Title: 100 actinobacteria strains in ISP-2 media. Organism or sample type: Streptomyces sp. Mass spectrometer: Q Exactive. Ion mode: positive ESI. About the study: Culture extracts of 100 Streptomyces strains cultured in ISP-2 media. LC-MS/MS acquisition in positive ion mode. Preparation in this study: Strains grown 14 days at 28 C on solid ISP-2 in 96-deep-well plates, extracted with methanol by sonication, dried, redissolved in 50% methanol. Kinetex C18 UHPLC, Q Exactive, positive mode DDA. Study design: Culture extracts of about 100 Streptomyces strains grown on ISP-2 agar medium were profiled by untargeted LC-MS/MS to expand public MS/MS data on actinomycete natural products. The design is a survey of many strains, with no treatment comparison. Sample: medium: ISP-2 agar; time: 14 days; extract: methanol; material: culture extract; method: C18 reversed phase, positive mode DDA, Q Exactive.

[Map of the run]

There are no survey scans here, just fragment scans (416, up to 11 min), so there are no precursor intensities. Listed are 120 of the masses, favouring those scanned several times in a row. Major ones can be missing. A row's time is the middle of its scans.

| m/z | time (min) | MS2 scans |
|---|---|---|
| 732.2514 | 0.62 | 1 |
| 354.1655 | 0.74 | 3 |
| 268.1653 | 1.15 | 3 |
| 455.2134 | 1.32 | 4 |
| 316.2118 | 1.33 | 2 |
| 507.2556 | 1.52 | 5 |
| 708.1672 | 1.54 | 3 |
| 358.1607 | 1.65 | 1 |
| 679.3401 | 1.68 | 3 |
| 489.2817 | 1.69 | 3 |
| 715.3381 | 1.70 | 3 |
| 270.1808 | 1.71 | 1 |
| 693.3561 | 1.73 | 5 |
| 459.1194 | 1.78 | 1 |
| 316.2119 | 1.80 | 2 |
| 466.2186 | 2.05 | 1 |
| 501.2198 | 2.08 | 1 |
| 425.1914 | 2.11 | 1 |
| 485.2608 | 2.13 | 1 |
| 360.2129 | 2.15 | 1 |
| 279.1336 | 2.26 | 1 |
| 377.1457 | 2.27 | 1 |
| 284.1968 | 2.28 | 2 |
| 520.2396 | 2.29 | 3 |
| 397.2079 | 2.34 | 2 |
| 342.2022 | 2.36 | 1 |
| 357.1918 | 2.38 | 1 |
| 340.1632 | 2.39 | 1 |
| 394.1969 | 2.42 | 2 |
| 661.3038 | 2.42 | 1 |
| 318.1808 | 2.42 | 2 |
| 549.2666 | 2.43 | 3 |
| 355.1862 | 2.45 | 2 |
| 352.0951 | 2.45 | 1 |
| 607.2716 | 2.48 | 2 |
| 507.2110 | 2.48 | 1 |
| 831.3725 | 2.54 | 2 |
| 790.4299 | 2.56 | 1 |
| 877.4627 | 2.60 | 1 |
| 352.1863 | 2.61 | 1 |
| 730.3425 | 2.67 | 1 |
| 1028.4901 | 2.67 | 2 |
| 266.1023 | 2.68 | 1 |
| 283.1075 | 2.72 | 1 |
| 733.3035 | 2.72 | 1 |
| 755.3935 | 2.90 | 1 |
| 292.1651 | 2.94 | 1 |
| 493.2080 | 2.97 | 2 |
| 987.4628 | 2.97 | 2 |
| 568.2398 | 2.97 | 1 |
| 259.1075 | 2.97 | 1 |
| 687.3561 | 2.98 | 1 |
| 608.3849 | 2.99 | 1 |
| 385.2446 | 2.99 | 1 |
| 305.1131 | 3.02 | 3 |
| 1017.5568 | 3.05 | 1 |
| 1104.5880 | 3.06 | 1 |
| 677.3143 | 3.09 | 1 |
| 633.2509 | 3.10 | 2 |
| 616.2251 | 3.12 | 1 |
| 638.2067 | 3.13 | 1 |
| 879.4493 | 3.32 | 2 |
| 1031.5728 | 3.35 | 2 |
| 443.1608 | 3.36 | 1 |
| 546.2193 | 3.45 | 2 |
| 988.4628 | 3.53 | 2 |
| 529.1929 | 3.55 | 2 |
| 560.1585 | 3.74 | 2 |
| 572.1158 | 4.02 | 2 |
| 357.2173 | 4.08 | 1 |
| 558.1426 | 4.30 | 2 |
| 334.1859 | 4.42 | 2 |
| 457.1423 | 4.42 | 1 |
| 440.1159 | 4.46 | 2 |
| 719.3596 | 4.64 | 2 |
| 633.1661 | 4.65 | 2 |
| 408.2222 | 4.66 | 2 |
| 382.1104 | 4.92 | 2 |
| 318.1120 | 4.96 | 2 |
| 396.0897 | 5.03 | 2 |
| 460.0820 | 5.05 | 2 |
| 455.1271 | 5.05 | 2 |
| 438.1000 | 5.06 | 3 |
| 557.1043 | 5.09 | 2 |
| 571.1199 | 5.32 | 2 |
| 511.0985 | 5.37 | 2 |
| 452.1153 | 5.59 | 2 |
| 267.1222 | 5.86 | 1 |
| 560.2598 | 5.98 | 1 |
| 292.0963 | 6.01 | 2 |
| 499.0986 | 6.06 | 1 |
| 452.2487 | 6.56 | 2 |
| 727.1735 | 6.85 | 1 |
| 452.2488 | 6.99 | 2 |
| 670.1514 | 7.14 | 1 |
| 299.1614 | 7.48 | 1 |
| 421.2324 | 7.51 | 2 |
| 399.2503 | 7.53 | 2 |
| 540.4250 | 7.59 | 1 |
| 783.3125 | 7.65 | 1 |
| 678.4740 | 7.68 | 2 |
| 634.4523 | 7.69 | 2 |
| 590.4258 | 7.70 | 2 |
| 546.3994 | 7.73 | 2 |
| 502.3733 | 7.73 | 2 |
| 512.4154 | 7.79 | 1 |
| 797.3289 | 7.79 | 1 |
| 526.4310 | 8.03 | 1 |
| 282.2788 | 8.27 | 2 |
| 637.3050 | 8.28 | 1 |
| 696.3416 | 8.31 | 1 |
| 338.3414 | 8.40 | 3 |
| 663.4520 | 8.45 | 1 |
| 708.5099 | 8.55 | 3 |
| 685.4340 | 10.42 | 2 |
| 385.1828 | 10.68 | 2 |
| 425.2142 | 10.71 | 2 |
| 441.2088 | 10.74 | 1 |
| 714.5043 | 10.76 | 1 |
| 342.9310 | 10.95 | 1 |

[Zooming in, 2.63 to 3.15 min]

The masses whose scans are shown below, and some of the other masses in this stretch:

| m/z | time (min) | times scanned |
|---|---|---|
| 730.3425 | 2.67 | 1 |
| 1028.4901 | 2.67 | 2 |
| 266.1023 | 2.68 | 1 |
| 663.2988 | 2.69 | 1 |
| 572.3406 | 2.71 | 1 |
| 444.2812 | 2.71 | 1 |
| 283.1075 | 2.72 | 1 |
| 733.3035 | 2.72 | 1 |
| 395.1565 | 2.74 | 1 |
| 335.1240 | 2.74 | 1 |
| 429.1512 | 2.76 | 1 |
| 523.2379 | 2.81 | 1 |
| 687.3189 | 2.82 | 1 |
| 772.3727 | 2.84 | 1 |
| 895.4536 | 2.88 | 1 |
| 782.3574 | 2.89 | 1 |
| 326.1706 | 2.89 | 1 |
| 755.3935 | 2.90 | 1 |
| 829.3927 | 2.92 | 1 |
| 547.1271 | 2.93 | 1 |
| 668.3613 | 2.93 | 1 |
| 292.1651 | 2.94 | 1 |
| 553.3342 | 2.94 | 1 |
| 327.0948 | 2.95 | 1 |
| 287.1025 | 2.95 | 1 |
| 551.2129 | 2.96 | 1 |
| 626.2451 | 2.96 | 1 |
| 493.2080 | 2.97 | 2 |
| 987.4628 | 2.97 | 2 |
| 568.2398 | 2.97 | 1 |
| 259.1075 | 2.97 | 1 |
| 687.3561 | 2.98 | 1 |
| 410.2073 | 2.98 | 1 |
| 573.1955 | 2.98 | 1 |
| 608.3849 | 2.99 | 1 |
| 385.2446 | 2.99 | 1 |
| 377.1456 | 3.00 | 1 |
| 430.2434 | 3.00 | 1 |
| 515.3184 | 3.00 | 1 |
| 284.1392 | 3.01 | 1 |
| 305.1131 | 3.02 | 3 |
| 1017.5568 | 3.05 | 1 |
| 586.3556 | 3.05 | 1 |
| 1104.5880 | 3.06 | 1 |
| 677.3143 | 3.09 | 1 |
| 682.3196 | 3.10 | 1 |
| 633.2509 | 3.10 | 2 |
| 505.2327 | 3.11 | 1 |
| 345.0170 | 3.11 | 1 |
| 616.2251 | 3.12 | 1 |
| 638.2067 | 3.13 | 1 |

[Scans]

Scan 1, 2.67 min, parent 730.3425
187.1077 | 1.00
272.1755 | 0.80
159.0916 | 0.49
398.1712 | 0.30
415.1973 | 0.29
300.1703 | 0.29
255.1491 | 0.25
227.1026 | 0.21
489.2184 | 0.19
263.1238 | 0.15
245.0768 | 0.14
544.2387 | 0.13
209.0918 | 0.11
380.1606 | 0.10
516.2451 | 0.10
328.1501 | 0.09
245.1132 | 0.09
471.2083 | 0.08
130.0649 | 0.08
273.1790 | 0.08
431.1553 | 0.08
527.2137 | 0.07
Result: Tentative composition C34H48N7O11+. This ion alone may not settle the call.
Annotated peaks: 527.2137 C26H31N4O8+; 471.2083 C20H31N4O9+; 300.1703 C17H22N3O2+; 272.1755 C16H22N3O+; 255.1491 C16H19N2O+; 245.0768 C9H13N2O6+; 227.1026 C10H15N2O4+; 209.0918 C10H13N2O3+; 187.1077 C8H15N2O3+; 159.0916 C10H11N2+; 130.0649 C9H8N+

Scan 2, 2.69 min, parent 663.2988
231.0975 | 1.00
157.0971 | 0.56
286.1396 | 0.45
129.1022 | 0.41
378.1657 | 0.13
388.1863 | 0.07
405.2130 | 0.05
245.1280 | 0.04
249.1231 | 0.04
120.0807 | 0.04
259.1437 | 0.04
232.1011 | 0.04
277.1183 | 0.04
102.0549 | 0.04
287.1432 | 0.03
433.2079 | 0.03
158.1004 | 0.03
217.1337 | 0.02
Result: Tentative composition C30H43N6O11+.
Annotated peaks: 388.1863 C20H26N3O5+; 378.1657 C18H24N3O6+; 286.1396 C12H20N3O5+; 259.1437 C15H19N2O2+; 249.1231 C13H17N2O3+; 245.1280 C14H17N2O2+; 231.0975 C9H15N2O5+; 157.0971 C7H13N2O2+; 129.1022 C6H13N2O+; 120.0807 C8H10N+

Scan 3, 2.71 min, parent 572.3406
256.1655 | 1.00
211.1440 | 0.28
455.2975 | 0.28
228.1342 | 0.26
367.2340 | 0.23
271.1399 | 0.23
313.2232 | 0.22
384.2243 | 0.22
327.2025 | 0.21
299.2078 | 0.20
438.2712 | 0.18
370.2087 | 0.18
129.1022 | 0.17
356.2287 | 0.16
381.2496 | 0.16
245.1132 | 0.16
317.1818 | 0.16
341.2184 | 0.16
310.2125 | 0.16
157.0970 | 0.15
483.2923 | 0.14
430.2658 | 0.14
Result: Tentative composition C25H46N7O8+. This spectrum alone may not be enough to confirm it.
Annotated peaks: 483.2923 C22H39N6O6+ loss of C3H7NO2; 455.2975 C21H39N6O5+ loss of C4H7NO3; 438.2712 C21H36N5O5+ loss of C4H10N2O3; 430.2658 C19H36N5O6+ loss of C6H10N2O2; 384.2243 C17H30N5O5+ loss of C8H16N2O3; 370.2087 C16H28N5O5+; 317.1818 C13H25N4O5+; 313.2232 C15H29N4O3+; 310.2125 C16H28N3O3+; 299.2078 C14H27N4O3+; 256.1655 C12H22N3O3+; 228.1342 C10H18N3O3+; 211.1440 C11H19N2O2+; 157.0970 C7H13N2O2+; 129.1022 C6H13N2O+

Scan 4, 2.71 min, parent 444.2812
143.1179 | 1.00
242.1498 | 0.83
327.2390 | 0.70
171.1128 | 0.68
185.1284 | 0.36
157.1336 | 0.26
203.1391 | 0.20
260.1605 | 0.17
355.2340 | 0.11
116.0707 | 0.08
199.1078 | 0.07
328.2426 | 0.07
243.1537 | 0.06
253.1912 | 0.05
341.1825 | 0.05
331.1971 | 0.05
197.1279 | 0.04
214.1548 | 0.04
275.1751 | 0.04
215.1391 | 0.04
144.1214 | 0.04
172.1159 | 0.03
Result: The ion is C20H38N5O6+.
Ranked candidates for C20H37N5O6 [M+H]+: CCC(C)C(NC(=O)CNC(=O)C(C)N)C(=O)NC(CC(C)C)C(=O)NC(C)C(=O)O, p=10%; CCC(C)C(N)C(=O)NC(C)C(=O)NC(CCCCNC(C)=O)C(=O)NC(C)C(=O)O (in silico), p=8%; not listed, p=82%
Annotated peaks: 355.2340 C17H31N4O4+ loss of C3H7NO2; 341.1825 C15H25N4O5+ loss of C5H13NO; 331.1971 C14H27N4O5+ loss of C6H11NO; 327.2390 C16H31N4O3+ loss of C4H7NO3; 260.1605 C11H22N3O4+ loss of C9H16N2O2; 253.1912 C14H25N2O2+ loss of C6H13N3O4; 242.1498 C11H20N3O3+; 214.1548 C10H20N3O2+; 203.1391 C9H19N2O3+; 199.1078 C9H15N2O3+; 197.1279 C10H17N2O2+; 185.1284 C9H17N2O2+; 171.1128 C8H15N2O2+; 157.1336 C8H17N2O+; 143.1179 C7H15N2O+; 116.0707 C5H10NO2+

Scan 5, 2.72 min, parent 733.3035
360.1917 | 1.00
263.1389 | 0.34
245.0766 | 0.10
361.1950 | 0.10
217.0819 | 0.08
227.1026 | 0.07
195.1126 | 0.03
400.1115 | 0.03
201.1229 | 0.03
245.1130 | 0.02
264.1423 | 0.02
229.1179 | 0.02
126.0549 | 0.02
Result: Tentative formulas, best first: C32H49N2O17+ 0.16.

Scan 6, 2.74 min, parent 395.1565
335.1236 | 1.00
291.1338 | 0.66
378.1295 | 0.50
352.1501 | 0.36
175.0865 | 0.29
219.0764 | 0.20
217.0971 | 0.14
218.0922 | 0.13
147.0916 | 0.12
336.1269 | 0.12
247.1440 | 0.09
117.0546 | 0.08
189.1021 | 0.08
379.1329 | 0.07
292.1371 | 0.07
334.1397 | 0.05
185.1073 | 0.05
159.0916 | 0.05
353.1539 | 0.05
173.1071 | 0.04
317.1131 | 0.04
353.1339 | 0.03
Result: C17H23N4O7+; most likely C17H22N4O7 as [M+H]+. No structure assigned.
Ranked candidates for C17H22N4O7 [M+H]+: Cc1cc2nc(C(=O)NC(N)=O)c(=O)n(CC(O)C(O)C(O)CO)c2cc1C (in silico), p=11%; not listed, p=89%
Annotated peaks: 378.1295 C17H20N3O7+ loss of NH3; 352.1501 C16H22N3O6+ loss of HNCO; 335.1236 C16H19N2O6+ loss of CH4N2O; 334.1397 C16H20N3O5+ loss of CH3NO2; 291.1338 C15H19N2O4+ loss of C2H4N2O3; 247.1440 C14H19N2O2+ loss of C3H4N2O5; 219.0764 C11H11N2O3+ loss of C6H12N2O4; 218.0922 C11H12N3O2+ loss of C6H11NO5; 217.0971 C12H13N2O2+ loss of C5H10N2O5; 189.1021 C11H13N2O+; 185.1073 C12H13N2+; 175.0865 C10H11N2O+; 173.1071 C11H13N2+; 159.0916 C10H11N2+; 147.0916 C9H11N2+; 117.0546 C5H9O3+

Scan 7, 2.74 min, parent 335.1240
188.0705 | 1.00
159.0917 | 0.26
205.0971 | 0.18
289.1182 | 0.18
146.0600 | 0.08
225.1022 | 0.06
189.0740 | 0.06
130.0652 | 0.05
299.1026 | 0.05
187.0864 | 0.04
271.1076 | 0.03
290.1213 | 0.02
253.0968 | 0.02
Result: The ion is C16H19N2O6+. Class: Carboxylic acids and derivatives.
Annotated peaks: 299.1026 C16H15N2O4+ loss of 2 H2O; 289.1182 C15H17N2O4+ loss of CH2O2; 225.1022 C14H13N2O+ loss of C2H6O5; 205.0971 C11H13N2O2+ loss of C5H6O4; 188.0705 C11H10NO2+ loss of C5H9NO4; 159.0917 C10H11N2+ loss of C6H8O6; 146.0600 C9H8NO+ loss of C7H11NO5; 130.0652 C9H8N+

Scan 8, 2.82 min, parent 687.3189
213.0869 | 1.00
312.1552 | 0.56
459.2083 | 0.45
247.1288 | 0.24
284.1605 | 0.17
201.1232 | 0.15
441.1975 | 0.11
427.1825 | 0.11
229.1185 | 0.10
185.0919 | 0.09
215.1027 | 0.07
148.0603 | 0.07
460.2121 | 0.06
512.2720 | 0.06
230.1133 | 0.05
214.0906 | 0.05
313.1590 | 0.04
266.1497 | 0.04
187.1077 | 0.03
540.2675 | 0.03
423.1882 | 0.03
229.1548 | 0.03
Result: Tentative composition C29H47N6O13+.
Annotated peaks: 312.1552 C14H22N3O5+; 284.1605 C13H22N3O4+; 266.1497 C13H20N3O3+; 247.1288 C10H19N2O5+; 230.1133 C9H16N3O4+; 215.1027 C9H15N2O4+; 213.0869 C9H13N2O4+; 201.1232 C9H17N2O3+; 185.0919 C8H13N2O3+; 148.0603 C5H10NO4+

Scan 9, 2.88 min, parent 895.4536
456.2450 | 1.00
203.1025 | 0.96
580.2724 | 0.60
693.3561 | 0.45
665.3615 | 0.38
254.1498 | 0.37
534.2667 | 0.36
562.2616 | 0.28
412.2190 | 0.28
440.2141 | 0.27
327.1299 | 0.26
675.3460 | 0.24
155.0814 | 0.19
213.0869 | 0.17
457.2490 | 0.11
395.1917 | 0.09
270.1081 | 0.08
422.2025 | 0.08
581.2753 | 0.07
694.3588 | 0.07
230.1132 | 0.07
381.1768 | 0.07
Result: Tentative composition C42H64N8NaO12+. This ion alone may not settle the call.
Annotated peaks: 254.1498 C12H20N3O3+; 155.0814 C7H11N2O2+

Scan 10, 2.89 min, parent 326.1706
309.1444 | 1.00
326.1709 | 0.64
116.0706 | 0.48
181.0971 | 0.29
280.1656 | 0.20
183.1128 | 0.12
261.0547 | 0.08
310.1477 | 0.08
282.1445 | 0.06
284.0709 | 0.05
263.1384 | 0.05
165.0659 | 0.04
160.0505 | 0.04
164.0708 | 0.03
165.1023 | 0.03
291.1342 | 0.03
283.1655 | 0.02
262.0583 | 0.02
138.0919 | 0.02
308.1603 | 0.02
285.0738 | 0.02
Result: C15H24N3O5+; most likely C15H23N3O5 as [M+H]+. No structure assigned.
Annotated peaks: 326.1709 C15H24N3O5+ (precursor); 309.1444 C15H21N2O5+ loss of NH3; 282.1445 C13H20N3O4+ loss of C2H4O; 280.1656 C14H22N3O3+ loss of CH2O2; 263.1384 C14H19N2O3+ loss of CH5NO2; 183.1128 C9H15N2O2+ loss of C6H9NO3; 181.0971 C9H13N2O2+ loss of C6H11NO3; 116.0706 C5H10NO2+

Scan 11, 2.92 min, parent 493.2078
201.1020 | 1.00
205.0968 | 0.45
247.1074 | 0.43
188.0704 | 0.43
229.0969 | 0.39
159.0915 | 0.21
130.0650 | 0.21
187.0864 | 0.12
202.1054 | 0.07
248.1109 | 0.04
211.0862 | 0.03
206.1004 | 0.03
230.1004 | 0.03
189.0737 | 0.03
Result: The ion is C26H29N4O6+. Class: Carboxylic acids and derivatives.
Annotated peaks: 247.1074 C13H15N2O3+; 229.0969 C13H13N2O2+; 205.0968 C11H13N2O2+; 201.1020 C12H13N2O+; 188.0704 C11H10NO2+; 187.0864 C11H11N2O+; 159.0915 C10H11N2+; 130.0650 C9H8N+

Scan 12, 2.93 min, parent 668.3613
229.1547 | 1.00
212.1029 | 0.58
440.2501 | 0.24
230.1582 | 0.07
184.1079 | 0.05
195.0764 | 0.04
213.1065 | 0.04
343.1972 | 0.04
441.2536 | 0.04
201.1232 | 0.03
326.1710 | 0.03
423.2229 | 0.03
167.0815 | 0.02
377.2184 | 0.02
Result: C30H50N7O10+; most likely C30H49N7O10 as [M+H]+. No structure assigned.
Annotated peaks: 229.1547 C11H21N2O3+; 212.1029 C9H14N3O3+; 195.0764 C9H11N2O3+; 184.1079 C8H14N3O2+

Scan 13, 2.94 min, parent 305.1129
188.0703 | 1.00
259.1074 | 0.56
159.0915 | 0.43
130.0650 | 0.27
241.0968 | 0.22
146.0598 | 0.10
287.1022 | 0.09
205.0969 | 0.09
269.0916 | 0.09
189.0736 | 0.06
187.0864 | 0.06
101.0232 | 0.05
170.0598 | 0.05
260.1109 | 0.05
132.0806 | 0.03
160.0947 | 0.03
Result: C15H16N2O5, seen as [M+H]+. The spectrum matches 2-(3-carboxypropanoylamino)-3-indol-3-ylpropanoic acid, O=C(O)CCC(=O)NC(Cc1c[nH]c2ccccc12)C(=O)O (MSI level 2).
Annotated peaks: 287.1022 C15H15N2O4+ loss of H2O; 269.0916 C15H13N2O3+ loss of 2 H2O; 259.1074 C14H15N2O3+ loss of CH2O2; 241.0968 C14H13N2O2+ loss of CH2O2 + H2O; 205.0969 C11H13N2O2+ from *NC(Cc1c[nH]c2ccccc12)C(=O)O; 188.0703 C11H10NO2+ from *C(Cc1c[nH]c2ccccc12)C(=O)O; 187.0864 C11H11N2O+ loss of C4H6O4; 170.0598 C11H8NO+ loss of C4H9NO4; 159.0915 C10H11N2+ tryptophan immonium; 146.0598 C9H8NO+ loss of C6H9NO4; 132.0806 C9H10N+ from *Cc1c[nH]c2ccccc12; 130.0650 C9H8N+ indolylmethyl (quinolinium); 101.0232 C4H5O3+ from *C(=O)CCC(=O)O

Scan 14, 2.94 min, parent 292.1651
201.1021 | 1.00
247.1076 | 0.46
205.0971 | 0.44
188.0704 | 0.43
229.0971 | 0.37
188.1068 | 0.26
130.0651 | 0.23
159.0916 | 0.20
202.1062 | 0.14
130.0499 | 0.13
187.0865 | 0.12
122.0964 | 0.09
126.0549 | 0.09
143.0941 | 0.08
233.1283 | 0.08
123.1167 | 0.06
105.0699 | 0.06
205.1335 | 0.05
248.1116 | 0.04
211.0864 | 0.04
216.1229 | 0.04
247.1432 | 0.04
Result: The ion is C15H22N3O3+.
Annotated peaks: 247.1076 C13H15N2O3+ loss of C2H7N; 233.1283 C13H17N2O2+ loss of C2H5NO; 229.0971 C13H13N2O2+; 205.1335 C12H17N2O+ loss of C3H5NO2; 205.0971 C11H13N2O2+ loss of C4H9NO; 201.1021 C12H13N2O+ loss of C3H9NO2; 188.1068 C12H14NO+ loss of C3H8N2O2; 188.0704 C11H10NO2+ loss of C4H12N2O; 187.0865 C11H11N2O+ loss of C4H11NO2; 159.0916 C10H11N2+ loss of C5H11NO3; 130.0651 C9H8N+ loss of C6H14N2O3; 130.0499 C5H8NO3+ loss of C10H14N2; 126.0549 C6H8NO2+ loss of C9H14N2O; 123.1167 C9H15+ loss of C6H7N3O3; 122.0964 C8H12N+ loss of C7H10N2O3; 105.0699 C8H9+ loss of C7H13N3O3

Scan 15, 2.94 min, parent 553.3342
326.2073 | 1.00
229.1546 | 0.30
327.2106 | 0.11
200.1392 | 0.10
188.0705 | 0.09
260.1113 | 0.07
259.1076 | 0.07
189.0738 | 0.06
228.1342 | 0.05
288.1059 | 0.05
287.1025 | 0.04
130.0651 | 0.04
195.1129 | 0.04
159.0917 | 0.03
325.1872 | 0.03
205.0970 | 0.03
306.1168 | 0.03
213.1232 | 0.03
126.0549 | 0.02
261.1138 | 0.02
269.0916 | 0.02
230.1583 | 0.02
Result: C26H45N6O7+; most likely C26H44N6O7 as [M+H]+. No structure assigned. Class: Polypeptides.
Annotated peaks: 326.2073 C16H28N3O4+; 259.1076 C14H15N2O3+; 229.1546 C11H21N2O3+; 228.1342 C10H18N3O3+; 200.1392 C9H18N3O2+; 188.0705 C11H10NO2+

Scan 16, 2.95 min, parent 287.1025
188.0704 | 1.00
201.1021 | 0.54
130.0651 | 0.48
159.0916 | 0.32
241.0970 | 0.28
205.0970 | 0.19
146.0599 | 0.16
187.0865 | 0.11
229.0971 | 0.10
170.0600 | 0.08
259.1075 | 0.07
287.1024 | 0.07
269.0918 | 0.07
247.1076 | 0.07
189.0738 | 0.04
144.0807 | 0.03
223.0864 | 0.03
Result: Elutes with scan 13, and the two masses fit one molecule, C15H16N2O5, as [M+H]+ there and [M+H-H2O]+ here. So this ion is probably C15H15N2O4+.
Annotated peaks: 287.1024 C15H15N2O4+ (precursor); 269.0918 C15H13N2O3+ loss of H2O; 259.1075 C14H15N2O3+ loss of CO; 241.0970 C14H13N2O2+ loss of CH2O2; 229.0971 C13H13N2O2+ loss of C2H2O2; 205.0970 C11H13N2O2+ loss of C4H2O2; 201.1021 C12H13N2O+ loss of C3H2O3; 188.0704 C11H10NO2+ loss of C4H5NO2; 187.0865 C11H11N2O+ loss of C4H4O3; 170.0600 C11H8NO+ loss of C4H7NO3; 159.0916 C10H11N2+ loss of C5H4O4; 146.0599 C9H8NO+ loss of C6H7NO3; 130.0651 C9H8N+ loss of C6H7NO4

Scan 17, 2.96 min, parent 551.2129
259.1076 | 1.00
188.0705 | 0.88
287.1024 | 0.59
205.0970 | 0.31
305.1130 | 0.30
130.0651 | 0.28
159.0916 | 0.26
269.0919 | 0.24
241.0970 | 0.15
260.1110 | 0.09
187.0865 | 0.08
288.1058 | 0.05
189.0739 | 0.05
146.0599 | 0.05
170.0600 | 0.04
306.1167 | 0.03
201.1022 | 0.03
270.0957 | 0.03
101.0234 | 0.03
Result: Fragments with one fitting formula: 159.0916 C10H11N2+, 130.0651 C9H8N+. Possible markers: 159.0916 (tryptophan immonium), 130.0651 (indole methylene).

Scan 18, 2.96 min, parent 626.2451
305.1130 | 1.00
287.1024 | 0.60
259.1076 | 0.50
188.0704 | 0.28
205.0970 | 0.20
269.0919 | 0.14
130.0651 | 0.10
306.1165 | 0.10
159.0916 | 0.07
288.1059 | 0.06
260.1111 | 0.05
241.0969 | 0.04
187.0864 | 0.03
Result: Elutes with scan 13, and together they fit one molecule, C15H16N2O5, as [M+H]+ there and [2M+NH4]+ here. Likely 2-(3-carboxypropanoylamino)-3-indol-3-ylpropanoic acid, O=C(O)CCC(=O)NC(Cc1c[nH]c2ccccc12)C(=O)O (C15H16N2O5, [2M+NH4]+). Class: Carboxylic acids and derivatives. This ion alone may not settle the call.
Annotated peaks: 305.1130 C15H17N2O5+; 287.1024 C15H15N2O4+; 269.0919 C15H13N2O3+; 259.1076 C14H15N2O3+; 205.0970 C11H13N2O2+ from *NC(Cc1c[nH]c2ccccc12)C(=O)O; 188.0704 C11H10NO2+ from *C(Cc1c[nH]c2ccccc12)C(=O)O; 159.0916 C10H11N2+ tryptophan immonium; 130.0651 C9H8N+ indolylmethyl (quinolinium)

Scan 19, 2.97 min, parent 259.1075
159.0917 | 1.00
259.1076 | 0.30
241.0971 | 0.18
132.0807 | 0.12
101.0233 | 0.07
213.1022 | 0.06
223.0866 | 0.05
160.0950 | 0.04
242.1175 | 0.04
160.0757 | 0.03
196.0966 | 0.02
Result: The ion is C14H15N2O3+.
Annotated peaks: 259.1076 C14H15N2O3+ (precursor); 241.0971 C14H13N2O2+ loss of H2O; 223.0866 C14H11N2O+ loss of 2 H2O; 213.1022 C13H13N2O+ loss of CH2O2; 159.0917 C10H11N2+ loss of C4H4O3; 132.0807 C9H10N+ loss of C5H5NO3; 101.0233 C4H5O3+ loss of C10H10N2

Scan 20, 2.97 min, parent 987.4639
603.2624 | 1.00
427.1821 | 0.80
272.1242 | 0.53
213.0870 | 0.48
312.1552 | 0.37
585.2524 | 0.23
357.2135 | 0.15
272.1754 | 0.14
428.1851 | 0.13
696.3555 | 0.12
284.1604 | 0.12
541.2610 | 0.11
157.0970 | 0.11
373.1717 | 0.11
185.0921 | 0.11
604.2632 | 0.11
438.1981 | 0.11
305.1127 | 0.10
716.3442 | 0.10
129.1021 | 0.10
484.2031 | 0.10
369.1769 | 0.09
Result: No confident match or formula.

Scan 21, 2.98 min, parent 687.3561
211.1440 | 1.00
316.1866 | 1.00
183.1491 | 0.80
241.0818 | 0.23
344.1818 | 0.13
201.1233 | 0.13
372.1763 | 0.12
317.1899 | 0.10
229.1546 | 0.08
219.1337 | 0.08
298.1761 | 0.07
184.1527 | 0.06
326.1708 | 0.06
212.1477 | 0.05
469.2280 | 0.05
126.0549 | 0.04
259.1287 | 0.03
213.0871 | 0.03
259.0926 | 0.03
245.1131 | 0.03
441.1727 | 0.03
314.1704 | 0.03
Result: Not annotated.

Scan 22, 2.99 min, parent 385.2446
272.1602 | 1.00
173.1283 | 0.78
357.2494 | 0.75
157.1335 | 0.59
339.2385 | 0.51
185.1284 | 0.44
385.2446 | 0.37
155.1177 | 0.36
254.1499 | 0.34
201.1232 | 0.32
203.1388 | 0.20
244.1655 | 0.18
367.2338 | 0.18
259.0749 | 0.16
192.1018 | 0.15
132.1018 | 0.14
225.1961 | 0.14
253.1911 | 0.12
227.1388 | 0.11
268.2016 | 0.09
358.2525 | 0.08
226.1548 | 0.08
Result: C18H33N4O5+; most likely C18H32N4O5 as [M+H]+. No structure assigned.
Annotated peaks: 385.2446 C18H33N4O5+ (precursor); 367.2338 C18H31N4O4+ loss of H2O; 357.2494 C17H33N4O4+ loss of CO; 339.2385 C17H31N4O3+ loss of CH2O2; 272.1602 C12H22N3O4+ loss of C6H11NO; 268.2016 C14H26N3O2+ loss of C4H7NO3; 254.1499 C12H20N3O3+ loss of C6H13NO2; 253.1911 C14H25N2O2+ loss of C4H8N2O3; 244.1655 C11H22N3O3+ loss of C7H11NO2; 227.1388 C11H19N2O3+ loss of C7H14N2O2; 226.1548 C11H20N3O2+ loss of C7H13NO3; 225.1961 C13H25N2O+ loss of C5H8N2O4; 203.1388 C9H19N2O3+ loss of C9H14N2O2; 201.1232 C9H17N2O3+ loss of C9H16N2O2; 192.1018 C11H14NO2+ loss of C7H19N3O3; 185.1284 C9H17N2O2+; 173.1283 C8H17N2O2+; 157.1335 C8H17N2O+; 155.1177 C8H15N2O+; 132.1018 C6H14NO2+

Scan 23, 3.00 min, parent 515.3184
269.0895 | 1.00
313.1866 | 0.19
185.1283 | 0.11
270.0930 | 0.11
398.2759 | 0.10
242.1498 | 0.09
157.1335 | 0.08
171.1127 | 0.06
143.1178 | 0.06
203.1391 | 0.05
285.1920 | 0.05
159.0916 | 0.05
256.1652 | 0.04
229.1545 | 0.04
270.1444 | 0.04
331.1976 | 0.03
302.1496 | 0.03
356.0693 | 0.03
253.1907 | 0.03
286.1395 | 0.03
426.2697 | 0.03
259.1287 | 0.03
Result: Tentative composition C23H43N6O7+. This ion alone may not settle the call.
Annotated peaks: 398.2759 C19H36N5O4+ loss of C4H7NO3; 313.1866 C14H25N4O4+; 285.1920 C13H25N4O3+; 256.1652 C12H22N3O3+; 242.1498 C11H20N3O3+; 229.1545 C11H21N2O3+; 203.1391 C9H19N2O3+; 185.1283 C9H17N2O2+; 171.1127 C8H15N2O2+; 159.0916 C10H11N2+; 157.1335 C8H17N2O+; 143.1178 C7H15N2O+

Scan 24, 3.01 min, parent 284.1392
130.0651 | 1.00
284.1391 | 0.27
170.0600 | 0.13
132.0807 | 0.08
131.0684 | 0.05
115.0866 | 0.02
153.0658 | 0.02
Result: C16H17N3O2, seen as [M+H]+. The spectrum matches cyclo(L-Trp-L-Pro), C12CCCN1C(=O)C(Cc1c[nH]c3ccccc13)NC2=O (MSI level 2). Class: Organic acids and derivatives > Carboxylic acids and derivatives.
Annotated peaks: 284.1391 C16H18N3O2+ (precursor); 170.0600 C11H8NO+ loss of C5H10N2O; 153.0658 C7H9N2O2+ from *C1NC(=O)C2CCCN2C1=O; 132.0807 C9H10N+ from *Cc1c[nH]c2ccccc12; 130.0651 C9H8N+ indolylmethyl (quinolinium); 115.0866 C5H11N2O+ loss of C11H7NO

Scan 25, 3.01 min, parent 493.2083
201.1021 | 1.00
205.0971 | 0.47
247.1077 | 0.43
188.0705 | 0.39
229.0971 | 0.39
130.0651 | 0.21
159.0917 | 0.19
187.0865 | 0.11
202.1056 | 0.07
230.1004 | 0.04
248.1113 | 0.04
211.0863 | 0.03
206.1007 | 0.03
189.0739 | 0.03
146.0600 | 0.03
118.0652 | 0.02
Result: The ion is C26H29N4O6+. Class: Carboxylic acids and derivatives.
Annotated peaks: 247.1077 C13H15N2O3+; 229.0971 C13H13N2O2+; 205.0971 C11H13N2O2+; 201.1021 C12H13N2O+; 188.0705 C11H10NO2+; 187.0865 C11H11N2O+; 159.0917 C10H11N2+; 130.0651 C9H8N+

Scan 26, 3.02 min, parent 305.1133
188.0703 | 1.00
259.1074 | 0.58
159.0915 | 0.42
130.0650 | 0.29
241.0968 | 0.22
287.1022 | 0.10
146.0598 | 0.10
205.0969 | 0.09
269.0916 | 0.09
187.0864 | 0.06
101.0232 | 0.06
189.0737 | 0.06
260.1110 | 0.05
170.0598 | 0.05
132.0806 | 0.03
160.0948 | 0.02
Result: Neutral formula C15H16N2O5 ([M+H]+); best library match 2-(3-carboxypropanoylamino)-3-indol-3-ylpropanoic acid, SMILES O=C(O)CCC(=O)NC(Cc1c[nH]c2ccccc12)C(=O)O.
Annotated peaks: 287.1022 C15H15N2O4+ loss of H2O; 269.0916 C15H13N2O3+ loss of 2 H2O; 259.1074 C14H15N2O3+ loss of CH2O2; 241.0968 C14H13N2O2+ loss of CH2O2 + H2O; 205.0969 C11H13N2O2+ from *NC(Cc1c[nH]c2ccccc12)C(=O)O; 188.0703 C11H10NO2+ from *C(Cc1c[nH]c2ccccc12)C(=O)O; 187.0864 C11H11N2O+ loss of C4H6O4; 170.0598 C11H8NO+ loss of C4H9NO4; 159.0915 C10H11N2+ tryptophan immonium; 146.0598 C9H8NO+ loss of C6H9NO4; 132.0806 C9H10N+ from *Cc1c[nH]c2ccccc12; 130.0650 C9H8N+ indolylmethyl (quinolinium); 101.0232 C4H5O3+ from *C(=O)CCC(=O)O

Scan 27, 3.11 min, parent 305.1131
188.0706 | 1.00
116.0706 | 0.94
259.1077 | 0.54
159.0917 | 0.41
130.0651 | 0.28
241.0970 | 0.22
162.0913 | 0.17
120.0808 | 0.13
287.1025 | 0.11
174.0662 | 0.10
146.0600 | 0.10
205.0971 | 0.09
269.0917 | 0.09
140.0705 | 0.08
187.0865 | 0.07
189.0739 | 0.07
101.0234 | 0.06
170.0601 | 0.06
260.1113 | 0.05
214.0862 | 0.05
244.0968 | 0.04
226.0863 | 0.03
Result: Level 3: C15H16N2O5 | [M+H]+ | 2-(3-carboxypropanoylamino)-3-indol-3-ylpropanoic acid or isomer | O=C(O)CCC(=O)NC(Cc1c[nH]c2ccccc12)C(=O)O.
Annotated peaks: 287.1025 C15H15N2O4+ loss of H2O; 269.0917 C15H13N2O3+ loss of 2 H2O; 259.1077 C14H15N2O3+ loss of CH2O2; 241.0970 C14H13N2O2+ loss of CH2O2 + H2O; 205.0971 C11H13N2O2+ loss of C4H4O3; 188.0706 C11H10NO2+ loss of C4H7NO3; 187.0865 C11H11N2O+ loss of C4H6O4; 170.0601 C11H8NO+ loss of C4H9NO4; 159.0917 C10H11N2+ loss of C5H6O5; 146.0600 C9H8NO+ loss of C6H9NO4; 130.0651 C9H8N+ loss of C6H9NO5; 101.0234 C4H5O3+

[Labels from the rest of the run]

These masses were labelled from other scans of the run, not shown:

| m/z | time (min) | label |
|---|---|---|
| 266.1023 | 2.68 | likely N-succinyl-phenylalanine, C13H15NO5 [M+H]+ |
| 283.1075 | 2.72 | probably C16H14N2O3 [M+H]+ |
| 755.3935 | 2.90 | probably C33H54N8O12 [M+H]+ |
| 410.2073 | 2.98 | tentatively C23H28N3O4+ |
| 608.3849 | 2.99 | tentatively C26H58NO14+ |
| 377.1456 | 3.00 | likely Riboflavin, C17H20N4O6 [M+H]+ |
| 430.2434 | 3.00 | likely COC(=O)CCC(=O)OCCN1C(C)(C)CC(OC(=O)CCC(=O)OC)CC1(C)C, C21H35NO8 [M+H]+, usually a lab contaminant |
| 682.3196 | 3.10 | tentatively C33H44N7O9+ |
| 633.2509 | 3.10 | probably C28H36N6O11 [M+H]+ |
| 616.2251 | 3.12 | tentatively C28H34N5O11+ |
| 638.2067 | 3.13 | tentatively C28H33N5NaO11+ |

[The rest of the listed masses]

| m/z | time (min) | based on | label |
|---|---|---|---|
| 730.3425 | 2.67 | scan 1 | tentatively C34H48N7O11+ |
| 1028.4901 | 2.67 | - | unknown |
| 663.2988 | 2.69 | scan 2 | tentatively C30H43N6O11+ |
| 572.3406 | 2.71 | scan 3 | tentatively C25H46N7O8+ |
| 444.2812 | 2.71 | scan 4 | C20H38N5O6+ |
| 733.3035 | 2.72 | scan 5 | unknown |
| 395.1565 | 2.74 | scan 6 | probably C17H22N4O7 [M+H]+ |
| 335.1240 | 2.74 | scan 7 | C16H19N2O6+ |
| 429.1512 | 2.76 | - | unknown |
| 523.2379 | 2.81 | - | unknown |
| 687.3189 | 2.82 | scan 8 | tentatively C29H47N6O13+ |
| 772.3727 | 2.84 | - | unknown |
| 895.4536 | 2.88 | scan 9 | tentatively C42H64N8NaO12+ |
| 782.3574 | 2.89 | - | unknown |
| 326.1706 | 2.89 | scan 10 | probably C15H23N3O5 [M+H]+ |
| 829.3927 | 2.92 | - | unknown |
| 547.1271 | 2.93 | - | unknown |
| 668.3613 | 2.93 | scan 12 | probably C30H49N7O10 [M+H]+ |
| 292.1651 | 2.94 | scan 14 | C15H22N3O3+ |
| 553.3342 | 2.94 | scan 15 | probably C26H44N6O7 [M+H]+ |
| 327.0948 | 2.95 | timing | probably [M+Na]+ of the molecule that gives 305.1131 (C15H16N2O5) |
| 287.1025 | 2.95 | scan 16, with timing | probably [M+H-H2O]+ of the molecule that gives 305.1131 (C15H16N2O5) |
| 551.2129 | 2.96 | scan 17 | unknown |
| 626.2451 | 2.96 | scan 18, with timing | probably [2M+NH4]+ of the molecule that gives 305.1131 (C15H16N2O5) |
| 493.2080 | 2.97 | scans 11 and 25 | C26H29N4O6+ |
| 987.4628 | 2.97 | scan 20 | unknown |
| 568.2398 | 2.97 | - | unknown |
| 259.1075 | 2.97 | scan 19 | C14H15N2O3+ |
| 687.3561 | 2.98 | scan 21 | unknown |
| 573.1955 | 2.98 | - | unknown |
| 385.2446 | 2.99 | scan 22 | probably C18H32N4O5 [M+H]+ |
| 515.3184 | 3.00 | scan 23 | tentatively C23H43N6O7+ |
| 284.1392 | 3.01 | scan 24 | putatively cyclo(L-Trp-L-Pro), C16H17N3O2 [M+H]+ |
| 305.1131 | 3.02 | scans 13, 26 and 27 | putatively 2-(3-carboxypropanoylamino)-3-indol-3-ylpropanoic acid, C15H16N2O5 [M+H]+ |
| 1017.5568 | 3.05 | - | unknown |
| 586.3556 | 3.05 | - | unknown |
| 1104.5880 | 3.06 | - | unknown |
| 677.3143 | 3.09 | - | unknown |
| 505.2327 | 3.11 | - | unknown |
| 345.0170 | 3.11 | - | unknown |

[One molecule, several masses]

- At 3.02 min, 4 masses probably come from one molecule, putatively 2-(3-carboxypropanoylamino)-3-indol-3-ylpropanoic acid (C15H16N2O5): 305.1131 [M+H]+, 327.0948 [M+Na]+, 287.1025 [M+H-H2O]+ and 626.2451 [2M+NH4]+.